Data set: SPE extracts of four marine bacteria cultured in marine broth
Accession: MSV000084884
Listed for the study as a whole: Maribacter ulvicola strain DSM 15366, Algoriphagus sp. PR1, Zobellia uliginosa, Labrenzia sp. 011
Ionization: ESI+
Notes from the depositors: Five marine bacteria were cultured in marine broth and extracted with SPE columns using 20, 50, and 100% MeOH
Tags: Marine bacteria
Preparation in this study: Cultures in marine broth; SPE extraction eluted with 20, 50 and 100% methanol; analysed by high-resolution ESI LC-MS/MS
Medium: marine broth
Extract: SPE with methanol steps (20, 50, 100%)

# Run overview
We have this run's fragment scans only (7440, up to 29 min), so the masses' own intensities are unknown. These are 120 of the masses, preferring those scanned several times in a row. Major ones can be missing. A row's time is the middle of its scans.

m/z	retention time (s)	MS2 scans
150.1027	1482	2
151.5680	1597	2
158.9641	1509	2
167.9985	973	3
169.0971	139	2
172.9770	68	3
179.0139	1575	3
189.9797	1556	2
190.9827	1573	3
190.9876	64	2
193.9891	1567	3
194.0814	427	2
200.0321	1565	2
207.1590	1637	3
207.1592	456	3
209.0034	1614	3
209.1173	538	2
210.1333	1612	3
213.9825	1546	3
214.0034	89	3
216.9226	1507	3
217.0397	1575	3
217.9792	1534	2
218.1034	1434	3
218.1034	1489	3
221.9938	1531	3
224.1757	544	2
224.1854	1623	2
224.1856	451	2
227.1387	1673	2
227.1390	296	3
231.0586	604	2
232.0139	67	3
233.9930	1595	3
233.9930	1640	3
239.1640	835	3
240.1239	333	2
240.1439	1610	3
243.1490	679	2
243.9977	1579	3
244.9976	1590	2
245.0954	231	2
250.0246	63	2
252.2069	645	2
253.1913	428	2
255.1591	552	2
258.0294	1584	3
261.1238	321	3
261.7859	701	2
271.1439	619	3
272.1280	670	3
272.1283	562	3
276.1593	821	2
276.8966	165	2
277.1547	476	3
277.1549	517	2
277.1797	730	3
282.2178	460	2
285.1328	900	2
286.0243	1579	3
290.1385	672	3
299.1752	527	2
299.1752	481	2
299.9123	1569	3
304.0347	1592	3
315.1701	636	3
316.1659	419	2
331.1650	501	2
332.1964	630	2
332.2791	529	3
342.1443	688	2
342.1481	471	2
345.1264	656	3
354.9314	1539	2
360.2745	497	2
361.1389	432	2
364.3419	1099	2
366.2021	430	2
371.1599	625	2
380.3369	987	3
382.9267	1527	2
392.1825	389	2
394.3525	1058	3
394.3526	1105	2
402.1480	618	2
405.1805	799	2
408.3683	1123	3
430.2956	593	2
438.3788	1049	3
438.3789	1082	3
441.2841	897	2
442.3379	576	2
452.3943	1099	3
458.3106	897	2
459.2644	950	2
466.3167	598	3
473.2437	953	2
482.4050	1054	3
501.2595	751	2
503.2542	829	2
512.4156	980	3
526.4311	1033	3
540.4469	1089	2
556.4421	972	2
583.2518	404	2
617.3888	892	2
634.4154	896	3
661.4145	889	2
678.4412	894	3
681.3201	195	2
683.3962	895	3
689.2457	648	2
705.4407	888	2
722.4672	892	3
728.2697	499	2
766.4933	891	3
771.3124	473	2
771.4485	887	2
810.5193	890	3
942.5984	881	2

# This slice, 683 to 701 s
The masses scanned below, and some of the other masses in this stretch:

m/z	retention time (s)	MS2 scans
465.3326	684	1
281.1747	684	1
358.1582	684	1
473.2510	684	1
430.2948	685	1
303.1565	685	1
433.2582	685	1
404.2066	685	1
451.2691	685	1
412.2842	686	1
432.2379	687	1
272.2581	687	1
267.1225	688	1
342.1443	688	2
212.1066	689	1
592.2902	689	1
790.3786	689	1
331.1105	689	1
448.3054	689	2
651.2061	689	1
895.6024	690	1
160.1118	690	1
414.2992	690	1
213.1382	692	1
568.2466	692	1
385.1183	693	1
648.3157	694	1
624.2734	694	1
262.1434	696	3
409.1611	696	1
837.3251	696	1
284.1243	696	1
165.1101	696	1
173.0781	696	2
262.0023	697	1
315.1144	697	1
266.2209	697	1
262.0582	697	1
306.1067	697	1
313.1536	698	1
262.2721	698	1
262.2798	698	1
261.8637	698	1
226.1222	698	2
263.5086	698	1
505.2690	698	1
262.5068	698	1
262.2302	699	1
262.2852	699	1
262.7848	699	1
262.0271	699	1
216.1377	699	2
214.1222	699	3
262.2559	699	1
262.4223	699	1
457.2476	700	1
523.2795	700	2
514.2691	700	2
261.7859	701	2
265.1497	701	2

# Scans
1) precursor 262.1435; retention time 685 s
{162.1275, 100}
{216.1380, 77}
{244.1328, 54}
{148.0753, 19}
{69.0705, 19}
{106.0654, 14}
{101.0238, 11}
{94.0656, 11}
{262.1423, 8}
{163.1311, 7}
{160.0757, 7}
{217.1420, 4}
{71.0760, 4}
C15H20NO3+; most likely C15H19NO3 as [M+H]+. No structure assigned.
Fragment ions: 69.0705: C5H9+; 94.0656: C6H8N+; 101.0238: C4H5O3+; 106.0654: C7H8N+; 148.0753: C9H10NO+; 160.0757: C10H10NO+; 162.1275: C11H16N+; 216.1380: C14H18NO+ loss of CH2O2; 244.1328: C15H18NO2+ loss of H2O; 262.1423: C15H20NO3+ precursor

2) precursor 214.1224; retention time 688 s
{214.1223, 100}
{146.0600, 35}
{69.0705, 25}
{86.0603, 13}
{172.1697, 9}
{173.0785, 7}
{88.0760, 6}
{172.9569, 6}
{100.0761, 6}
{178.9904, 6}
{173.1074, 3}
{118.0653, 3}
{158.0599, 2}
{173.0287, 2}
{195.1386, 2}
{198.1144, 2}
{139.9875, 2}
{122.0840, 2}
C14H16NO+; most likely C14H15NO as [M+H]+. No structure assigned.
Possible structures for C14H15NO [M+H]+ (probability): 7% 6-(3-methylbut-2-enyl)-1H-indole-3-carbaldehyde, CC(C)=CCc1ccc2c(C=O)c[nH]c2c1; 5% 1-(3-methylbut-2-enyl)indole-3-carbaldehyde, CC(C)=CCn1cc(C=O)c2ccccc21; 4% 2-(2-methyl-3-en-2-yl)-1H-indole-3-carbaldehyde, C=CC(C)(C)c1[nH]c2ccccc2c1C=O; 84% not listed
Fragment ions: 69.0705: C5H9+; 86.0603: C4H8NO+; 88.0760: C4H10NO+; 100.0761: C5H10NO+; 118.0653: C8H8N+ loss of C6H8O; 146.0600: C9H8NO+ loss of C5H8; 158.0599: C10H8NO+ loss of C4H8; 214.1223: C14H16NO+ precursor

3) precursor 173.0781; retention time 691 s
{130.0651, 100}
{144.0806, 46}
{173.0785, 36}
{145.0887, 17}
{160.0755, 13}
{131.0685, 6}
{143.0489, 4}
No confident match or formula.

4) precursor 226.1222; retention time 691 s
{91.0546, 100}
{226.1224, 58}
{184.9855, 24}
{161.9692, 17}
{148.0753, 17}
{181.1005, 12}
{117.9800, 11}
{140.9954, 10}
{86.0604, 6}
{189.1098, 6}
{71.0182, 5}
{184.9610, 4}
C15H16NO+; most likely C15H15NO as [M+H]+. No structure assigned. Class: Benzene and substituted derivatives.
Possible structures for C15H15NO [M+H]+ (probability): 24% N-Benzyl-2-phenylacetamide, O=C(Cc1ccccc1)NCc1ccccc1; 6% N,N-dibenzylformamide, O=CN(Cc1ccccc1)Cc1ccccc1; 70% not listed
Fragment ions: 86.0604: C4H8NO+; 91.0546: C7H7+; 148.0753: C9H10NO+ loss of C6H6; 181.1005: C14H13+ loss of CH3NO; 226.1224: C15H16NO+ precursor

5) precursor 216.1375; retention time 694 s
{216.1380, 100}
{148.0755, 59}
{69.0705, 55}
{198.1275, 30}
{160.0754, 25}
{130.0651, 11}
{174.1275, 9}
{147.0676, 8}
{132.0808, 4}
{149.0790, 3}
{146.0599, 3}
The ion is C14H18NO+.
Fragment ions: 69.0705: C5H9+; 130.0651: C9H8N+ loss of C5H10O; 132.0808: C9H10N+ loss of C5H8O; 146.0599: C9H8NO+ loss of C5H10; 147.0676: C9H9NO+•; 148.0755: C9H10NO+ loss of C5H8; 160.0754: C10H10NO+ loss of C4H8; 174.1275: C12H16N+ loss of C2H2O; 198.1275: C14H16N+ loss of H2O; 216.1380: C14H18NO+ precursor

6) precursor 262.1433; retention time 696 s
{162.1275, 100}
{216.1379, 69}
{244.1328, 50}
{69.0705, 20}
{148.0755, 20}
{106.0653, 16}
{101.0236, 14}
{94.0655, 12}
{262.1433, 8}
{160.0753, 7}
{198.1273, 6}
Level 3: related to the [M+H]+ ion of 3-[N-(4-methylphenyl)carbamoyl]propanoic acid, Cc1ccc(NC(=O)CCC(=O)O)cc1, with +C4H6 (+54.0470 Da). Ion C15H20NO3+, neutral C15H19NO3. The formula is firmer than the structure.
Fragment ions: 101.0236: C4H5O3+; 106.0653: C7H8N+; 162.1275: C11H16N+; 198.1273: C14H16N+ loss of CH2O2 + H2O; 216.1379: C14H18NO+ loss of CH2O2; 244.1328: C15H18NO2+ loss of H2O; 262.1433: C15H20NO3+ precursor

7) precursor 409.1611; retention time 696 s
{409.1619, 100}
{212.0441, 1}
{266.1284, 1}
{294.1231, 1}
Ion formula probably C22H26NaO6+.
Possible structures for C22H26O6 [M+Na]+ (probability): 10% Tofogliflozin, CCc1ccc(Cc2ccc3c(c2)C2(OC3)OC(CO)C(O)C(O)C2O)cc1; 90% not listed
Fragment ions: 212.0441: C11H9NaO3+•; 266.1284: C16H19NaO2+•; 294.1231: C17H19NaO3+•; 409.1619: C22H26NaO6+ precursor

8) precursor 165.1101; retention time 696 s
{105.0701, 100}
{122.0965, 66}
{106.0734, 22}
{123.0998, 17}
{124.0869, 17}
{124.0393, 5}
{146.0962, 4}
No annotation.

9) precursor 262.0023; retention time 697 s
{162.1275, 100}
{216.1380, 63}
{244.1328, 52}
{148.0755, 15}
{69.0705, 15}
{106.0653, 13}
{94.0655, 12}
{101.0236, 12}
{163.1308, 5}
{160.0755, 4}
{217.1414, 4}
By mass alone: 106.0653 C7H8N+, 101.0236 C4H5O3+, 94.0655 C6H8N+.

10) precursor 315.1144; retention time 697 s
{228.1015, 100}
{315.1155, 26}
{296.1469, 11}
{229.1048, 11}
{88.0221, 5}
Ranked ion formulas (unconfirmed): C17H19N2O2S+ 0.12.

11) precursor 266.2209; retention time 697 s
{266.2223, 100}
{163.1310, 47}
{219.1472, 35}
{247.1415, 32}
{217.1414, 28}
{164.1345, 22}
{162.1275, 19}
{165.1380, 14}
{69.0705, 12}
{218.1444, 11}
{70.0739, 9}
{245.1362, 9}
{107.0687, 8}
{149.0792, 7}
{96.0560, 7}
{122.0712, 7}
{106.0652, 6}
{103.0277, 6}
By mass alone: 165.1380 C10H17N2+, 162.1275 C11H16N+, 106.0652 C7H8N+, 69.0705 C5H9+.

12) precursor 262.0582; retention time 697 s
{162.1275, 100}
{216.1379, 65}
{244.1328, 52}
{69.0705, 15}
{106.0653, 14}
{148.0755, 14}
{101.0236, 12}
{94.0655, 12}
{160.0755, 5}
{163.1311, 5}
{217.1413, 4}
By mass alone: 106.0653 C7H8N+, 101.0236 C4H5O3+, 94.0655 C6H8N+, 69.0705 C5H9+.

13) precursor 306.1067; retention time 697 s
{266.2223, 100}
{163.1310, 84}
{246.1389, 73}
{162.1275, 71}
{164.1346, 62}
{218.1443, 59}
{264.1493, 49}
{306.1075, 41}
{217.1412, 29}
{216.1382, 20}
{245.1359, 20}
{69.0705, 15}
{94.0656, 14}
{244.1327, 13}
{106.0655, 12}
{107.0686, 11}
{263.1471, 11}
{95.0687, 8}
By mass alone: 106.0655 C7H8N+, 94.0656 C6H8N+, 69.0705 C5H9+.

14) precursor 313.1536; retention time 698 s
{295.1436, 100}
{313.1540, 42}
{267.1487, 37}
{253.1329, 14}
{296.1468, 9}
C18H21N2O3+; most likely C18H20N2O3 as [M+H]+. No structure assigned.
Fragment ions: 253.1329: C16H17N2O+ loss of C2H4O2; 267.1487: C17H19N2O+ loss of CH2O2; 295.1436: C18H19N2O2+ loss of H2O; 313.1540: C18H21N2O3+ precursor

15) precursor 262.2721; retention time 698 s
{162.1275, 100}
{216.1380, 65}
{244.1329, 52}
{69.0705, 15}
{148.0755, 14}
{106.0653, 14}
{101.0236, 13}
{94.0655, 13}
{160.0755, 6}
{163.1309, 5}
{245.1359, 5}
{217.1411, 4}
No annotation.

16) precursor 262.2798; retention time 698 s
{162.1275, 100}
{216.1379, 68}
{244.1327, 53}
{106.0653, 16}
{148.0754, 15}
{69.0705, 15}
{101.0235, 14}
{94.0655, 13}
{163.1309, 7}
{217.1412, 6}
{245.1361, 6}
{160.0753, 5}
No annotation.

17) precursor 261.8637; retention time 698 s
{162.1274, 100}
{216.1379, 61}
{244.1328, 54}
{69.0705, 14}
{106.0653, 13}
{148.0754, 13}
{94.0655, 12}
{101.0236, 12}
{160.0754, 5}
Unassigned.

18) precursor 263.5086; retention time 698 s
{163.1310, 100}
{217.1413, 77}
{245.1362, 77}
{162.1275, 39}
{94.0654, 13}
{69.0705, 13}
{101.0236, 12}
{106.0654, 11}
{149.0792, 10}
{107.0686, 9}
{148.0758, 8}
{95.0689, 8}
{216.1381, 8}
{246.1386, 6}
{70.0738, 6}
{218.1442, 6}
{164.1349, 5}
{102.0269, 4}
Unassigned.

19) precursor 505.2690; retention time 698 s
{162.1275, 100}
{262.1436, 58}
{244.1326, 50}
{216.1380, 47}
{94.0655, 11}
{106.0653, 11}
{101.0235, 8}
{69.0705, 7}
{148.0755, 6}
Ion formula probably C30H37N2O5+. Another ion of the same compound would help confirm this.
Fragment ions: 69.0705: C5H9+; 94.0655: C6H8N+; 101.0235: C4H5O3+; 106.0653: C7H8N+; 148.0755: C9H10NO+; 162.1275: C11H16N+; 216.1380: C14H18NO+; 244.1326: C15H18NO2+; 262.1436: C15H20NO3+

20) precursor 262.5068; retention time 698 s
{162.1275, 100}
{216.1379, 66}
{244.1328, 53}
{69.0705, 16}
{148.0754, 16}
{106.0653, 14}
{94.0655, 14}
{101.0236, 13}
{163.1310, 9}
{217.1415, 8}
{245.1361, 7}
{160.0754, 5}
Unassigned.

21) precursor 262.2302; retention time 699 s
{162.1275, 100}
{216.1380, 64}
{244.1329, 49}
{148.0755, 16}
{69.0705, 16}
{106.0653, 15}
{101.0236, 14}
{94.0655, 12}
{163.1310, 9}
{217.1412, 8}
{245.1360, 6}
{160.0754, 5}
By mass alone: 69.0705 C5H9+.

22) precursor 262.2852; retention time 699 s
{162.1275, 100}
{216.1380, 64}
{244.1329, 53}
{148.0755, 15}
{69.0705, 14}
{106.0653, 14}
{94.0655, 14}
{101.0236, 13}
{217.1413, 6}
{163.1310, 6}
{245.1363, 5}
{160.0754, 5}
No annotation.

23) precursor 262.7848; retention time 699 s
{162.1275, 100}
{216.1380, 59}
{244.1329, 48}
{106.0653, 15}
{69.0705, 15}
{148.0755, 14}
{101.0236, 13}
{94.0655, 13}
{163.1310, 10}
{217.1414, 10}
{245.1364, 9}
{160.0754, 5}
Unknown.

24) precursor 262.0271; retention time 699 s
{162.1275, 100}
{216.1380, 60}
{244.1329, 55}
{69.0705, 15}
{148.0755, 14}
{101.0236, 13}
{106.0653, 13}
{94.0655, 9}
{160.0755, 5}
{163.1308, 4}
Not annotated.

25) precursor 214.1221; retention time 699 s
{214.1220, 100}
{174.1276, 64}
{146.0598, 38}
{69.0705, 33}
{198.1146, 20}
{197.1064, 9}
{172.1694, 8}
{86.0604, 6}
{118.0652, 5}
The ion is C14H16NO+.
Fragment ions: 69.0705: C5H9+; 86.0604: C4H8NO+; 118.0652: C8H8N+ loss of C6H8O; 146.0598: C9H8NO+ loss of C5H8; 214.1220: C14H16NO+ precursor

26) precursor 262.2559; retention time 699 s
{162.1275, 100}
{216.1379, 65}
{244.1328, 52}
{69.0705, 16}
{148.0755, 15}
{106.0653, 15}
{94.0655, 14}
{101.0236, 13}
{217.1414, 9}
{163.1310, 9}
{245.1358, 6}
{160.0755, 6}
Not annotated.

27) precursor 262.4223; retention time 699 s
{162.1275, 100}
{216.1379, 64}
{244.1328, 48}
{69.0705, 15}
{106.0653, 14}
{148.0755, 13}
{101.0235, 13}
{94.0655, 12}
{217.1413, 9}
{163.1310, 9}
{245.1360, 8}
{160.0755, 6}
No annotation.

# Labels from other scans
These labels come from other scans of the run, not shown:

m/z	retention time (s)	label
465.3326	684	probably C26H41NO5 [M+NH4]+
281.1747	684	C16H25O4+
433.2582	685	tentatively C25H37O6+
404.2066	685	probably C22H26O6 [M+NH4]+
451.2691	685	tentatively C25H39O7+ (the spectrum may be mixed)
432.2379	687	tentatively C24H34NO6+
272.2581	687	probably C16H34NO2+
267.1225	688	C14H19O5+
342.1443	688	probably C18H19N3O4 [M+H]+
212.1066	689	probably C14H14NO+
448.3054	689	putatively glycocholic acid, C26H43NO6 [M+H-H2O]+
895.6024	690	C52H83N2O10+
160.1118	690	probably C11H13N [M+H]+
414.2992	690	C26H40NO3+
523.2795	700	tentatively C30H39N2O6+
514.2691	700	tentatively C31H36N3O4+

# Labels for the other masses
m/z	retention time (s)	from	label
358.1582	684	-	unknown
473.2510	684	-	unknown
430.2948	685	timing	probably [M+H-2H2O]+ of the molecule that gives 448.3054 (putatively glycocholic acid)
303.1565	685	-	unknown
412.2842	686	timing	probably [M+H-2H2O]+ of the molecule that gives 465.3326 (C26H41NO5)
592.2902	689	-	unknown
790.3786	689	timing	probably [2M+NH4]+ of the molecule that gives 404.2066 (C22H26O6)
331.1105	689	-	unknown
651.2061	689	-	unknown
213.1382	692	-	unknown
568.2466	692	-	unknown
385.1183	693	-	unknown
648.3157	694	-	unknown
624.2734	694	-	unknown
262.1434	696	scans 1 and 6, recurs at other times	probably C15H19NO3 [M+H]+ (perhaps background, or a peak's tail)
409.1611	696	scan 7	tentatively C22H26NaO6+
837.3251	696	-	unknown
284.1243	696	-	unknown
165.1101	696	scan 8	unknown
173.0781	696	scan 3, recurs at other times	unknown (perhaps background, or a peak's tail)
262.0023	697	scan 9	unknown
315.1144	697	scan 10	unknown
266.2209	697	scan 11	unknown
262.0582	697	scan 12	unknown
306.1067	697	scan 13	unknown
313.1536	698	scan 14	probably C18H20N2O3 [M+H]+
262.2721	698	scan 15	unknown
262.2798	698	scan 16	unknown
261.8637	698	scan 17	unknown
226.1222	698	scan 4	probably C15H15NO [M+H]+
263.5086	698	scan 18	unknown
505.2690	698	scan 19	tentatively C30H37N2O5+
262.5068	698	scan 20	unknown
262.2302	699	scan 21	unknown
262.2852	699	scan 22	unknown
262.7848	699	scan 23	unknown
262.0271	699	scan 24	unknown
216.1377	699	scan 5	C14H18NO+
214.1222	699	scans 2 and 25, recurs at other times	probably C14H15NO [M+H]+ (perhaps background, or a peak's tail)
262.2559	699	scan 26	unknown
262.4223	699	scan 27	unknown
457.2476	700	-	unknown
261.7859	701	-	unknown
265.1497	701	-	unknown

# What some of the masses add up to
- At 684 s, 2 masses probably come from one molecule, C26H41NO5: 465.3326 [M+NH4]+ and 412.2842 [M+H-2H2O]+.
- At 685 s, 2 masses probably come from one molecule, C22H26O6: 404.2066 [M+NH4]+ and 790.3786 [2M+NH4]+.
- At 689 s, 2 masses probably come from one molecule, putatively glycocholic acid (C26H43NO6): 448.3054 [M+H-H2O]+ and 430.2948 [M+H-2H2O]+.